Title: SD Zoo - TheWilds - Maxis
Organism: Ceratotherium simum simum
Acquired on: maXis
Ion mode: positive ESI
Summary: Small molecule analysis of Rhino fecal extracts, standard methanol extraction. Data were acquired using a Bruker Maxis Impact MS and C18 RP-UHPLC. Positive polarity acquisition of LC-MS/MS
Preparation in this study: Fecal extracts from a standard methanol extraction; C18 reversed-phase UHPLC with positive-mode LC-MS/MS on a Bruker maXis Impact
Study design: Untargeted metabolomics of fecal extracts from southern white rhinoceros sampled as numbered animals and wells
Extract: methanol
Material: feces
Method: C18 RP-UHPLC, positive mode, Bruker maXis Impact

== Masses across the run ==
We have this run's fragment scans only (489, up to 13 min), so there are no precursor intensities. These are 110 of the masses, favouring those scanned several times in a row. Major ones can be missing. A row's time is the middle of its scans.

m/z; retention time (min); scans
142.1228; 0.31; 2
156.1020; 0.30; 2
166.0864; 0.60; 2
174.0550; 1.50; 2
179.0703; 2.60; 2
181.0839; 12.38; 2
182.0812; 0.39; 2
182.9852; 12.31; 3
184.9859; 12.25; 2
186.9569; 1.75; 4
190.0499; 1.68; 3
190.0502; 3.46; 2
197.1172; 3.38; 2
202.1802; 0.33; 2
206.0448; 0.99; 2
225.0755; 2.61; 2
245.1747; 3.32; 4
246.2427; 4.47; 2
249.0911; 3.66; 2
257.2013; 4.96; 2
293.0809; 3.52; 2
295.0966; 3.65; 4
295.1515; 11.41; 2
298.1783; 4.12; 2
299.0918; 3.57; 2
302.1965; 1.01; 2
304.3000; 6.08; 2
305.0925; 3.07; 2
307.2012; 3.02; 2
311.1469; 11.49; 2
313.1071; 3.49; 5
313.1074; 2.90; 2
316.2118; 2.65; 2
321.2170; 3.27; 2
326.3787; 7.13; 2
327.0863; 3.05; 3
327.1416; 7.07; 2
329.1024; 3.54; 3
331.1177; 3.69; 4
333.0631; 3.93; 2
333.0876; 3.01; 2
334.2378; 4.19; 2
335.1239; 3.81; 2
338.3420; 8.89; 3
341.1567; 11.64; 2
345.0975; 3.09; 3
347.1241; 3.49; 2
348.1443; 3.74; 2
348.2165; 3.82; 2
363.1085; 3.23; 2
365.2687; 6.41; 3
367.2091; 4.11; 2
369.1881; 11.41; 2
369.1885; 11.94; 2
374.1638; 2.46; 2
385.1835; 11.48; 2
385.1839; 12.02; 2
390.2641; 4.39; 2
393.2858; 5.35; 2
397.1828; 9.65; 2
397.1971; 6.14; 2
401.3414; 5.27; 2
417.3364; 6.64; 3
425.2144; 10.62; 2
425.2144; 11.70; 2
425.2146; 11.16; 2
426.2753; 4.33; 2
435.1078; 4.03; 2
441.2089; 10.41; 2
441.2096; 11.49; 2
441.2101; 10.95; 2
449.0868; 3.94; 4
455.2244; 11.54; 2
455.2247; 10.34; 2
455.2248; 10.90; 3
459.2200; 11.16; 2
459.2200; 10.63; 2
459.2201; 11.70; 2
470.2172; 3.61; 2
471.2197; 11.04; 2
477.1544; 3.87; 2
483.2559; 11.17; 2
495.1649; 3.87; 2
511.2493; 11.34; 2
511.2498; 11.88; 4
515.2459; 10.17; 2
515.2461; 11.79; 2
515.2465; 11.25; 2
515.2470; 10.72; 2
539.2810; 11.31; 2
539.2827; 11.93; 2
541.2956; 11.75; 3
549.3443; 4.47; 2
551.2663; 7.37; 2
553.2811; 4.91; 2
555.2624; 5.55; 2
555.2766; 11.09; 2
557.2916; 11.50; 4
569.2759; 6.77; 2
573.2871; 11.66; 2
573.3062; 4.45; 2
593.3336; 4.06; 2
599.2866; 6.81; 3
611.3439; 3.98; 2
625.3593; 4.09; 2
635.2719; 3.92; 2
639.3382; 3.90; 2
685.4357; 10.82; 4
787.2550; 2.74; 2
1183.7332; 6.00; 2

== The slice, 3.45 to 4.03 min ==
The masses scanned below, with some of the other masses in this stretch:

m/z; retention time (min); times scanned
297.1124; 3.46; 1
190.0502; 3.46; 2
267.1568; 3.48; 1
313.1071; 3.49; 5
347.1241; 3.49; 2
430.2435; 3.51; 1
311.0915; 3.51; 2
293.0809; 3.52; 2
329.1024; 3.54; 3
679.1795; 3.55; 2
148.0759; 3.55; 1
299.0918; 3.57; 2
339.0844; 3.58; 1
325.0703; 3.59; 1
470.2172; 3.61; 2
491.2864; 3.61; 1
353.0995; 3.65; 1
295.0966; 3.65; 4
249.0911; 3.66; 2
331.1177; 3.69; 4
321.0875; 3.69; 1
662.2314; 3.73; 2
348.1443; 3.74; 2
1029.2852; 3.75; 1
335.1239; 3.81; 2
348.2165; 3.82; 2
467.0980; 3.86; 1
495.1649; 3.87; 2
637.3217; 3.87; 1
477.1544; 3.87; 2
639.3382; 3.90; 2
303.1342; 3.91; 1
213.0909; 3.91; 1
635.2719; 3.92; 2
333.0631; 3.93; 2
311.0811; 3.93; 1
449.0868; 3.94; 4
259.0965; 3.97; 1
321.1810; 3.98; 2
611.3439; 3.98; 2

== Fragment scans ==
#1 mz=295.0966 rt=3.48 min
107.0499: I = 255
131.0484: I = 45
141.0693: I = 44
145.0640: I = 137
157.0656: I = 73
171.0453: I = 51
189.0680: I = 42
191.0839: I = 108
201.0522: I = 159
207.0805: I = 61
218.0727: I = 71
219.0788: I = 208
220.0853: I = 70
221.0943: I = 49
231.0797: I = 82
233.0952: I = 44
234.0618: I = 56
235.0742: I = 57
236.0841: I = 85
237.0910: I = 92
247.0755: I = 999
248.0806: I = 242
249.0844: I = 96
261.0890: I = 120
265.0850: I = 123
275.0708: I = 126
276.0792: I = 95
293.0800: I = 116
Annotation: Best ion formula, uncertain: C18H15O4+. Another ion of the same compound would help confirm this.
Peaks:
- 265.0850 C17H13O3+ loss of CH2O
- 247.0755 C17H11O2+ loss of CH4O2
- 237.0910 C16H13O2+ loss of C2H2O2
- 233.0952 C17H13O+ loss of CH2O3
- 231.0797 C17H11O+ loss of CH2O2 + H2O
- 207.0805 C15H11O+ loss of C3H4O3
- 157.0656 C11H9O+
- 145.0640 C10H9O+
- 141.0693 C11H9+
- 131.0484 C9H7O+
- 107.0499 C7H7O+

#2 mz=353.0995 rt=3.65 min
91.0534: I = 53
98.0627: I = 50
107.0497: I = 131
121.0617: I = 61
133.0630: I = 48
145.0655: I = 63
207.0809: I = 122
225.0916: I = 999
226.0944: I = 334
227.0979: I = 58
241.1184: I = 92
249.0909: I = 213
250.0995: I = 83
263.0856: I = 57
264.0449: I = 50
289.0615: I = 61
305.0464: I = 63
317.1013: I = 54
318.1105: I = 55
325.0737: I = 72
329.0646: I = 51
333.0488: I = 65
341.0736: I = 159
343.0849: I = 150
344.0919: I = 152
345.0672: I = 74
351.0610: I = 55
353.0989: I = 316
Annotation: C18H18NaO6+; most likely C18H18O6 as [M+Na]+. No structure assigned. Another ion of the same compound would help confirm this.
Peaks:
- 353.0989 precursor
- 249.0909 C17H13O2+
- 225.0916 C15H13O2+
- 207.0809 C15H11O+
- 145.0655 C10H9O+
- 133.0630 C7H10NaO+
- 121.0617 C6H10NaO+
- 107.0497 C7H7O+
- 91.0534 C7H7+

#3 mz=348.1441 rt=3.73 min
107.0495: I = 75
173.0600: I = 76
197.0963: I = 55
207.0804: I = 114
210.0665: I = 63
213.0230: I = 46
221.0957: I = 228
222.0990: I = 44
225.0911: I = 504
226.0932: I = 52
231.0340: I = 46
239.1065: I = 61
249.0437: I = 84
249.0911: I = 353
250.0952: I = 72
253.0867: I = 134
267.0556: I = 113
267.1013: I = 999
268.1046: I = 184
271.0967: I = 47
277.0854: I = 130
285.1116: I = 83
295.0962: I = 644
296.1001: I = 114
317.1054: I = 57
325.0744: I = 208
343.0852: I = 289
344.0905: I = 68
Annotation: C18H22NO6+; most likely C18H18O6 as [M+NH4]+. No structure assigned.
Peaks:
- 295.0962 C18H15O4+ loss of 2 H2O + NH3
- 285.1116 C17H17O4+ loss of CH5NO2
- 277.0854 C18H13O3+
- 271.0967 C16H15O4+ loss of C2H7NO2
- 267.1013 C17H15O3+
- 253.0867 C16H13O3+
- 249.0911 C17H13O2+
- 239.1065 C16H15O2+
- 225.0911 C15H13O2+
- 221.0957 C16H13O+
- 207.0804 C15H11O+
- 197.0963 C14H13O+
- 173.0600 C11H9O2+
- 107.0495 C7H7O+

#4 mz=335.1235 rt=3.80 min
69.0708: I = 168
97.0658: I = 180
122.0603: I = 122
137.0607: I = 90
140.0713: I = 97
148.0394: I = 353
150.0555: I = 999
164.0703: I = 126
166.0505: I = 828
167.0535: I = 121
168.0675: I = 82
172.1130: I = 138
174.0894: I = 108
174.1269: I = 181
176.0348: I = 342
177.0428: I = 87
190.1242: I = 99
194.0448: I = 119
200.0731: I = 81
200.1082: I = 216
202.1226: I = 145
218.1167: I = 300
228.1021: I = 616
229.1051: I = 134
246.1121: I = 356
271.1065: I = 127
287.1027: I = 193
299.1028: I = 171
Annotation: Ion formula C16H19N2O6+; adduct and structure open.
Peaks:
- 299.1028 C16H15N2O4+ loss of 2 H2O
- 287.1027 C15H15N2O4+ loss of CH4O2
- 271.1065 C12H17NO6+•
- 246.1121 C14H16NO3+ loss of C2H3NO3
- 228.1021 C14H14NO2+
- 202.1226 C13H16NO+
- 200.1082 C13H14NO+
- 194.0448 C9H8NO4+
- 176.0348 C9H6NO3+
- 172.1130 C12H14N+
- 166.0505 C8H8NO3+
- 164.0703 C9H10NO2+
- 150.0555 C8H8NO2+
- 148.0394 C8H6NO2+
- 140.0713 C7H10NO2+
- 137.0607 C8H9O2+
- 122.0603 C7H8NO+
- 97.0658 C6H9O+
- 69.0708 C5H9+

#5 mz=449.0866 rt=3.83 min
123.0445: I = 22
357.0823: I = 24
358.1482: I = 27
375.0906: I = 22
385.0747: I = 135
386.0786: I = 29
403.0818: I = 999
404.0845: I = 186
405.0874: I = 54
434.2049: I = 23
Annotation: Best ion formula, uncertain: C24H17O9+. Another ion of the same compound would help confirm this.
Peaks:
- 403.0818 C23H15O7+ loss of CH2O2

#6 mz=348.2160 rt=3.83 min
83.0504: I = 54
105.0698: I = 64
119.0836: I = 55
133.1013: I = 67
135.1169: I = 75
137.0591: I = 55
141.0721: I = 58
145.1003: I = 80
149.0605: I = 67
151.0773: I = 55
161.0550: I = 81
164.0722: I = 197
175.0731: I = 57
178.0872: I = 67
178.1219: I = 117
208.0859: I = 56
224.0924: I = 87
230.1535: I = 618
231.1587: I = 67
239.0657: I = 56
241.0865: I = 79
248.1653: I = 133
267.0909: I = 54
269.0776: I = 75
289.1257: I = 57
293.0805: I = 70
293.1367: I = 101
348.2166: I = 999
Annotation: Best ion formula, uncertain: C20H30NO4+.
Peaks:
- 348.2166 precursor
- 248.1653 C15H22NO2+
- 230.1535 C15H20NO+
- 224.0924 C11H14NO4+
- 178.1219 C11H16NO+
- 178.0872 C10H12NO2+
- 149.0605 C9H9O2+
- 145.1003 C11H13+
- 137.0591 C8H9O2+
- 135.1169 C10H15+
- 133.1013 C10H13+
- 105.0698 C8H9+

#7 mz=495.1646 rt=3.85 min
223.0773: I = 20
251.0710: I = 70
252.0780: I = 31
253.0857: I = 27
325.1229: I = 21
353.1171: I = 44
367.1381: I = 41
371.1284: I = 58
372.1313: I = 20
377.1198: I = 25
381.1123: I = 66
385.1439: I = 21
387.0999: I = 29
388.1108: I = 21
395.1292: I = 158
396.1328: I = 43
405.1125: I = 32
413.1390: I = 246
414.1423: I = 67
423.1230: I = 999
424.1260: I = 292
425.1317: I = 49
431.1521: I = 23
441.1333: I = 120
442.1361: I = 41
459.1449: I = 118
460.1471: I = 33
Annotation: Best ion formula, uncertain: C27H27O9+.
Peaks:
- 459.1449 C27H23O7+ loss of 2 H2O
- 441.1333 C27H21O6+ loss of 3 H2O
- 423.1230 C27H19O5+
- 413.1390 C26H21O5+
- 395.1292 C26H19O4+
- 381.1123 C25H17O4+
- 371.1284 C24H19O4+
- 353.1171 C24H17O3+
- 251.0710 C16H11O3+

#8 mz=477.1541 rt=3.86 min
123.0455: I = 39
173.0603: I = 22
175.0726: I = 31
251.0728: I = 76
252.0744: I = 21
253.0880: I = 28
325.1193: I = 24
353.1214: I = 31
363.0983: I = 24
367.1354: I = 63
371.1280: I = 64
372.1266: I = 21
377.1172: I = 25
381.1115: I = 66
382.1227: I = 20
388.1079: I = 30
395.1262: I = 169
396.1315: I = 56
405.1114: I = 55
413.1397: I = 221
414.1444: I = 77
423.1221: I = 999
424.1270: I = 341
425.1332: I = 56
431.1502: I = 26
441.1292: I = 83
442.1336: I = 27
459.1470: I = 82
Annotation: Precursor ion composition C18H19F2N10O4+; no structure assigned.
Peaks:
- 459.1470 C18H17F2N10O3+ loss of H2O
- 413.1397 C17H15F2N10O+ loss of CH2O2 + H2O
- 381.1115 C15H15F2N6O4+ loss of C3H4N4

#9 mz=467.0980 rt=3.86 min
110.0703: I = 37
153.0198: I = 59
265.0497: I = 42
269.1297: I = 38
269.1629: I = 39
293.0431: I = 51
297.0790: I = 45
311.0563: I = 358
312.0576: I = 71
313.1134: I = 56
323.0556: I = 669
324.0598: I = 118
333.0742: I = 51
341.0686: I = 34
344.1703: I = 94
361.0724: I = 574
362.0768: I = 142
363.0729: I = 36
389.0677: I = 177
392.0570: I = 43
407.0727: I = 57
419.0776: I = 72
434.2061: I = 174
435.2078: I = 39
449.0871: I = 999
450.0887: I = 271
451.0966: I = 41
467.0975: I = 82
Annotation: C24H19O10+; most likely C24H18O10 as [M+H]+. No structure assigned.
Peaks:
- 467.0975 precursor
- 449.0871 C24H17O9+ loss of H2O
- 419.0776 C23H15O8+ loss of CH4O2
- 389.0677 C22H13O7+ loss of C2H6O3
- 361.0724 C21H13O6+
- 323.0556 C18H11O6+
- 311.0563 C17H11O6+
- 265.0497 C16H9O4+

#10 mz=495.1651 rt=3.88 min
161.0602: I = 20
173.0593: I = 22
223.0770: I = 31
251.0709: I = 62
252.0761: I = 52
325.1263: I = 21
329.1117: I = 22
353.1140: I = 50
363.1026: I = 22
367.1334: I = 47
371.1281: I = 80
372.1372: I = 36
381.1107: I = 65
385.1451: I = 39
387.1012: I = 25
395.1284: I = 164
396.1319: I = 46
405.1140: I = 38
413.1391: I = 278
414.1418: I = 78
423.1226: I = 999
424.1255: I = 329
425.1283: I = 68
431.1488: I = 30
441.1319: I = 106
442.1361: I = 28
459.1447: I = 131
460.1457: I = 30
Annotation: Best ion formula, uncertain: C27H27O9+.
Peaks:
- 459.1447 C27H23O7+ loss of 2 H2O
- 441.1319 C27H21O6+ loss of 3 H2O
- 423.1226 C27H19O5+
- 413.1391 C26H21O5+
- 395.1284 C26H19O4+
- 371.1281 C24H19O4+
- 367.1334 C25H19O3+
- 251.0709 C16H11O3+

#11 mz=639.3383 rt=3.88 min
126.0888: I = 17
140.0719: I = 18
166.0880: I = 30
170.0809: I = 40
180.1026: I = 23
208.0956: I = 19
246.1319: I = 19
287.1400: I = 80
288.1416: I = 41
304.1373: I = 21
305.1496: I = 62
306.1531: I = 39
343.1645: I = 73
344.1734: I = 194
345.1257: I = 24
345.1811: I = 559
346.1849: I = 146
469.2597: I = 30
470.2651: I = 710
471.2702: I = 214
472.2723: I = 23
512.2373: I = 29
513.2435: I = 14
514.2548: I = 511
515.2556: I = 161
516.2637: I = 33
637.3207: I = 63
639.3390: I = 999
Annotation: Best ion formula, uncertain: C34H47N4O8+.
Peaks:
- 639.3390 precursor
- 514.2548 C27H36N3O7+
- 512.2373 C27H34N3O7+
- 470.2651 C26H36N3O5+
- 469.2597 C28H37O6+
- 345.1811 C19H25N2O4+
- 344.1734 C19H24N2O4+•
- 343.1645 C19H23N2O4+
- 305.1496 C16H21N2O4+
- 288.1416 C8H22N3O8+
- 287.1400 C16H19N2O3+
- 170.0809 C8H12NO3+

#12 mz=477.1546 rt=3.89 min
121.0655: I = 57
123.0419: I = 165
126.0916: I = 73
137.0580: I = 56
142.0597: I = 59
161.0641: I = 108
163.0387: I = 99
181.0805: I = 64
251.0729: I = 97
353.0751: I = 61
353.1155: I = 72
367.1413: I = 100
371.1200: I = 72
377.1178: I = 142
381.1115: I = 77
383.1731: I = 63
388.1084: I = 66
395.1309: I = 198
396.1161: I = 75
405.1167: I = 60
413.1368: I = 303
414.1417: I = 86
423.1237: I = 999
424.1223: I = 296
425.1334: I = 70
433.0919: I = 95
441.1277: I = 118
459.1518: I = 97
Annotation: Best ion formula, uncertain: C27H25O8+. A better scan would help confirm this.

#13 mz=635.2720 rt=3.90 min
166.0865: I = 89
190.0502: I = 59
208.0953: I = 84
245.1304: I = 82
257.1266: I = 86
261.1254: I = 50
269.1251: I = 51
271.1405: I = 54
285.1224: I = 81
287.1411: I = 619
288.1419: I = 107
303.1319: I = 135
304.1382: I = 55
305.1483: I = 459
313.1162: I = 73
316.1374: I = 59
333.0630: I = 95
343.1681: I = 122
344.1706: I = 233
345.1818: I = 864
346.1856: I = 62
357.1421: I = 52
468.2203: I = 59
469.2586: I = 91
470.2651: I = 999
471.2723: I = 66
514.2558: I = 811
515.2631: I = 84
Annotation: C33H39N4O9+; most likely C33H38N4O9 as [M+H]+. No structure assigned. A better scan would help confirm this.
Peaks:
- 514.2558 C27H36N3O7+
- 345.1818 C19H25N2O4+
- 344.1706 C16H26NO7+
- 333.0630 C17H9N4O4+
- 303.1319 C13H21NO7+•
- 287.1411 C19H17N3+•
- 285.1224 C16H17N2O3+
- 271.1405 C11H19N4O4+
- 269.1251 C11H17N4O4+
- 190.0502 C10H8NO3+
- 166.0865 C9H12NO2+

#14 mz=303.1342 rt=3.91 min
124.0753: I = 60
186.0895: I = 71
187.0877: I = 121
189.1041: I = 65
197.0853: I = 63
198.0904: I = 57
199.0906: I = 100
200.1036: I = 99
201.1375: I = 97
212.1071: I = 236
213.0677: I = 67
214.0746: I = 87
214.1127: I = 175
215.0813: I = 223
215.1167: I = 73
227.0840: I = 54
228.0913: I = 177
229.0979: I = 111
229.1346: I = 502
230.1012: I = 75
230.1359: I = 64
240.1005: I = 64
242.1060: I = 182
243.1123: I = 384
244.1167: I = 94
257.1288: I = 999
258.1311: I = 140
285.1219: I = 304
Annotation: C16H19N2O4+; most likely C16H18N2O4 as [M+H]+. No structure assigned.
Ranked candidates for C16H18N2O4 [M+H]+:
- C=CC1=C(C)C(=O)NC1=CC1=C(C)C(CCC(=O)O)C(=O)N1, p=0.14
- C=CC1=C(C)C(=CC2=C(C)C(CCC(=O)O)C(=O)N2)NC1=O, p=0.13
- something else, p=0.73
Peaks:
- 257.1288 C15H17N2O2+ loss of CH2O2
- 243.1123 C14H15N2O2+ loss of C2H4O2
- 242.1060 C14H14N2O2+•
- 229.1346 C14H17N2O+ loss of C2H2O3
- 229.0979 C13H13N2O2+ loss of C3H6O2
- 215.0813 C12H11N2O2+ loss of C4H8O2
- 212.1071 C14H14NO+ loss of C2H5NO3
- 187.0877 C11H11N2O+
- 124.0753 C7H10NO+

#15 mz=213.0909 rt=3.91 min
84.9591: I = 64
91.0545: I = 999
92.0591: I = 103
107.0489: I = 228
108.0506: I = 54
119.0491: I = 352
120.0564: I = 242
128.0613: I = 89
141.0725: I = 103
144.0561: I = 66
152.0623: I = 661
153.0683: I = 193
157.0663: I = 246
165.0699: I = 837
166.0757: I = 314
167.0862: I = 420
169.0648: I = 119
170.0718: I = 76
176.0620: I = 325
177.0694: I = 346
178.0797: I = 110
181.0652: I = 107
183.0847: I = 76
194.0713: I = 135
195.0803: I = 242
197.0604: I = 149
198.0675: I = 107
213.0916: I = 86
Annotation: C14H13O2+; most likely C14H12O2 as [M+H]+. No structure assigned.
Ranked candidates for C14H12O2 [M+H]+:
- 3-[(E)-2-(4-hydroxyphenyl)ethenyl]phenol, Oc1ccc(C=Cc2cccc(O)c2)cc1, p=0.08
- stilbene-4,4'-diol, Oc1ccc(C=Cc2ccc(O)cc2)cc1, p=0.07
- something else, p=0.85
Peaks:
- 213.0916 precursor
- 198.0675 C13H10O2+•
- 197.0604 C13H9O2+ loss of CH4
- 195.0803 C14H11O+ loss of H2O
- 181.0652 C13H9O+ loss of CH4O
- 177.0694 C14H9+ loss of 2 H2O
- 176.0620 C14H8+•
- 169.0648 C12H9O+ loss of C2H4O
- 167.0862 C13H11+ loss of CH2O2
- 165.0699 C13H9+ loss of CH4O2
- 152.0623 C12H8+•
- 120.0564 C8H8O+•
- 119.0491 C8H7O+ loss of C6H6O
- 107.0489 C7H7O+
- 91.0545 C7H7+

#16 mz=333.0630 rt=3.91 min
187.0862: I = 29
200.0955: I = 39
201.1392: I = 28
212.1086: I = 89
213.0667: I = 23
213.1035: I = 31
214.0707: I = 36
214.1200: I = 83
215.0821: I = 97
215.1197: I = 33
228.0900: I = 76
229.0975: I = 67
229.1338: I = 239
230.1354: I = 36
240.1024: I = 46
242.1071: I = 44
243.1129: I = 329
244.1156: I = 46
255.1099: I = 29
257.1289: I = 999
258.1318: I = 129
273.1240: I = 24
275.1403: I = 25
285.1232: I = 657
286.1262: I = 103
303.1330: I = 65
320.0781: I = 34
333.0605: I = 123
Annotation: Ion formula C12H14N4NaO4S+; adduct and structure open. Another ion of the same compound would help confirm this. Much of the strong signal is not assigned to this ion.

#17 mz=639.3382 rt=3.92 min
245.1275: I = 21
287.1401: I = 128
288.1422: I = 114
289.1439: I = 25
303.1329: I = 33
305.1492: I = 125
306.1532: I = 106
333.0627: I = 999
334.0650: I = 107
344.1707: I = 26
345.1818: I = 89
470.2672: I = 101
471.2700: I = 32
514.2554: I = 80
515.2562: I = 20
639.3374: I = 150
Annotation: Best ion formula, uncertain: C34H47N4O8+.
Peaks:
- 639.3374 precursor
- 514.2554 C27H36N3O7+
- 345.1818 C19H25N2O4+
- 333.0627 C17H9N4O4+
- 305.1492 C16H21N2O4+
- 288.1422 C11H20N4O5+•
- 287.1401 C16H19N2O3+

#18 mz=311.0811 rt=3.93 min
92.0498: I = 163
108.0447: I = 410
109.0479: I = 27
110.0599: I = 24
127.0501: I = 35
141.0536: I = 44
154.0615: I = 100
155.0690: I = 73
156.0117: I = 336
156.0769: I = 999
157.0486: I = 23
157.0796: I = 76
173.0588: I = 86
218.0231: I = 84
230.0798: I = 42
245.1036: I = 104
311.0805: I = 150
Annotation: Likely Sulfadimethoxine, COc1cc(NS(=O)(=O)c2ccc(N)cc2)nc(OC)n1 (C12H14N4O4S, [M+H]+). Likely class: Benzene and substituted derivatives.
Ranked candidates for C12H14N4O4S [M+H]+:
- Sulfadimethoxine, COc1cc(NS(=O)(=O)c2ccc(N)cc2)nc(OC)n1, p=0.79
- sulphamoprine, COc1cc(OC)nc(NS(=O)(=O)c2ccc(N)cc2)n1, p=0.09
- Sulfadoxine, COc1ncnc(NS(=O)(=O)c2ccc(N)cc2)c1OC, p=0.05
- something else, p=0.07
Peaks:
- 311.0805 precursor
- 245.1036 C12H13N4O2+ loss of H2O2S
- 218.0231 C6H8N3O4S+ (*S(=O)(=O)Nc1cc(OC)nc(OC)n1)
- 156.0769 C6H10N3O2+ (*Nc1cc(OC)nc(OC)n1)
- 156.0117 C6H6NO2S+ (*S(=O)(=O)c1ccc(N)cc1)
- 154.0615 C6H8N3O2+ (*Nc1cc(OC)nc(OC)n1)
- 108.0447 C6H6NO+
- 92.0498 C6H6N+ (*c1ccc(N)cc1)

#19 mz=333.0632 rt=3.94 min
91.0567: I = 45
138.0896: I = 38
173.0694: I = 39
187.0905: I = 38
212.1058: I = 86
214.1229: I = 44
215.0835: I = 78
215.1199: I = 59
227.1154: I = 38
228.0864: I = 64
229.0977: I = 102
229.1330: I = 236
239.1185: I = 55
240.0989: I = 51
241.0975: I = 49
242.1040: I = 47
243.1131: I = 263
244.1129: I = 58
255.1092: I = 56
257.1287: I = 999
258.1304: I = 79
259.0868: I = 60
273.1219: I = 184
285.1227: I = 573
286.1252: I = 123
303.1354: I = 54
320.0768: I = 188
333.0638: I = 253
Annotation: Elutes with scan 18, and the two masses fit one molecule, C12H14N4O4S, as [M+H]+ there and [M+Na]+ here. The ion is then C12H14N4NaO4S+.

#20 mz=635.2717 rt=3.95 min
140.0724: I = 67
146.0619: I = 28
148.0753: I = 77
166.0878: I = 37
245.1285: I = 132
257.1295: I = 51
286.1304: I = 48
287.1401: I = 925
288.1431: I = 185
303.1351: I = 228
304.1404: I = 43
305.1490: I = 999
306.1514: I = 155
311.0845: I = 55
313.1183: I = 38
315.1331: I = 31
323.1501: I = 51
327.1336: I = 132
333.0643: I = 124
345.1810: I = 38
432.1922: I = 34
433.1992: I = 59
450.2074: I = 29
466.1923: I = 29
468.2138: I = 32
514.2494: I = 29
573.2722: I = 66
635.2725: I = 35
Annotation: C33H39N4O9+; most likely C33H38N4O9 as [M+H]+. No structure assigned. Likely class: Tetrapyrroles and derivatives.
Peaks:
- 635.2725 precursor
- 573.2722 C32H37N4O6+ loss of CH2O3
- 433.1992 C22H29N2O7+
- 333.0643 C19H11NO5+•
- 327.1336 C18H19N2O4+
- 305.1490 C16H21N2O4+
- 303.1351 C16H19N2O4+
- 287.1401 C16H19N2O3+
- 257.1295 C15H17N2O2+
- 245.1285 C14H17N2O2+
- 148.0753 C9H10NO+

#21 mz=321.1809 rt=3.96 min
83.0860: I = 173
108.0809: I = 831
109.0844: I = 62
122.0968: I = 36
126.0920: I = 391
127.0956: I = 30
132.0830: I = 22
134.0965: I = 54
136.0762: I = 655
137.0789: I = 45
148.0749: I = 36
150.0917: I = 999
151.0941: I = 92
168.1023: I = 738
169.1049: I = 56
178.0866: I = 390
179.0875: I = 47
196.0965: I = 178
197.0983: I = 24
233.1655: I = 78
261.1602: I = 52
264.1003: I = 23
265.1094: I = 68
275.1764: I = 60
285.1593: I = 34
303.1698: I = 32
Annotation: C17H25N2O4+; most likely C17H24N2O4 as [M+H]+. No structure assigned.
Peaks:
- 275.1764 C16H23N2O2+ loss of CH2O2
- 261.1602 C15H21N2O2+ loss of C2H4O2
- 233.1655 C14H21N2O+ loss of C3H4O3
- 196.0965 C10H14NO3+
- 178.0866 C10H12NO2+
- 168.1023 C9H14NO2+
- 150.0917 C9H12NO+
- 136.0762 C8H10NO+
- 134.0965 C9H12N+
- 126.0920 C7H12NO+
- 108.0809 C7H10N+
- 83.0860 C6H11+

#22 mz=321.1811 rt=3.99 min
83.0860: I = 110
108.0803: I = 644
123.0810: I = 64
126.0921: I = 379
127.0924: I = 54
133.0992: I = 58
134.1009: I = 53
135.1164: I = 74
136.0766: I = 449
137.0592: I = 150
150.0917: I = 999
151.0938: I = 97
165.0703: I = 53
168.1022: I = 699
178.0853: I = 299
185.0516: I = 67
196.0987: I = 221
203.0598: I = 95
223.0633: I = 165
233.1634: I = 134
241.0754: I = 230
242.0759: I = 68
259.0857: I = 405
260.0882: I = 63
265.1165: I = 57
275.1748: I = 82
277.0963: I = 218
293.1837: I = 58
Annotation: C17H25N2O4+; most likely C17H24N2O4 as [M+H]+. No structure assigned.
Peaks:
- 275.1748 C16H23N2O2+ loss of CH2O2
- 168.1022 C9H14NO2+
- 165.0703 C13H9+
- 150.0917 C9H12NO+
- 137.0592 C8H9O2+
- 136.0766 C8H10NO+
- 135.1164 C10H15+
- 126.0921 C7H12NO+
- 123.0810 C8H11O+
- 108.0803 C7H10N+
- 83.0860 C6H11+

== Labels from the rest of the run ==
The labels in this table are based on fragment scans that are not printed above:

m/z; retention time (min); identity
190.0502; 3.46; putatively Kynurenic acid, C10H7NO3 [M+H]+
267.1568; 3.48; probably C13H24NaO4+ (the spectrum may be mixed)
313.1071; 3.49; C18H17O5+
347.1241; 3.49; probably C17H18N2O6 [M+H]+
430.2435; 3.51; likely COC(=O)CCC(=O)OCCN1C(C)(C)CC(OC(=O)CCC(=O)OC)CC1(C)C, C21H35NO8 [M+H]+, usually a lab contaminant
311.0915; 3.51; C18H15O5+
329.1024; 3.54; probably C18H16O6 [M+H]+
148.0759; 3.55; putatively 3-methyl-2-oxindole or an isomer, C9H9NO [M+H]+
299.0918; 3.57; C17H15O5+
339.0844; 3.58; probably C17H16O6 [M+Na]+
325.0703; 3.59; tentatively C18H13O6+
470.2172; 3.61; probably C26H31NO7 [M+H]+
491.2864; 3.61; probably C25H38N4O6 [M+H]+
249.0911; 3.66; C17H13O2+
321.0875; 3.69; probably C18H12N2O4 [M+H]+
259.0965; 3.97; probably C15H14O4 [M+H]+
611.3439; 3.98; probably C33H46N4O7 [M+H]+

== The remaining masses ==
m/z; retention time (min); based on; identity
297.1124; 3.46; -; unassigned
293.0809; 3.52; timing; probably [M+H-2H2O]+ of the molecule that gives 329.1024 (C18H16O6)
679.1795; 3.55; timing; probably [2M+Na]+ of the molecule that gives 329.1024 (C18H16O6)
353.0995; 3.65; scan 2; probably C18H18O6 [M+Na]+
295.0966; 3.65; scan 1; tentatively C18H15O4+
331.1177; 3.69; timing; probably [M+H]+ of the molecule that gives 348.1443 (C18H18O6)
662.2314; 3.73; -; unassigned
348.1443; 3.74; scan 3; probably C18H18O6 [M+NH4]+
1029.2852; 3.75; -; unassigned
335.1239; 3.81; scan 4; C16H19N2O6+
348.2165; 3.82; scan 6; tentatively C20H30NO4+
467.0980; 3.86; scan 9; probably C24H18O10 [M+H]+
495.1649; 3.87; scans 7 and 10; tentatively C27H27O9+
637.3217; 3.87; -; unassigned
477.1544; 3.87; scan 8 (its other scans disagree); C18H19F2N10O4+
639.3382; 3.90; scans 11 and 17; tentatively C34H47N4O8+
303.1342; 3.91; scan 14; probably C16H18N2O4 [M+H]+
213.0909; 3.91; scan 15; probably C14H12O2 [M+H]+
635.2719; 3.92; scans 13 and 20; probably C33H38N4O9 [M+H]+
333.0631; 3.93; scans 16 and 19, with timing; probably [M+Na]+ of the molecule that gives 311.0811 (likely Sulfadimethoxine), often an added standard
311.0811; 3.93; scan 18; likely Sulfadimethoxine, C12H14N4O4S [M+H]+, often an added standard
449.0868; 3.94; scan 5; tentatively C24H17O9+
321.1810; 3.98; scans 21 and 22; probably C17H24N2O4 [M+H]+

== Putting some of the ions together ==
- At 3.54 min, 3 masses probably come from one molecule, C18H16O6: 329.1024 [M+H]+, 293.0809 [M+H-2H2O]+ and 679.1795 [2M+Na]+.
- At 3.74 min, 2 masses probably come from one molecule, C18H18O6: 348.1443 [M+NH4]+ and 331.1177 [M+H]+.
- At 3.93 min, 2 masses probably come from one molecule, likely Sulfadimethoxine (C12H14N4O4S), often an added standard: 311.0811 [M+H]+ and 333.0631 [M+Na]+.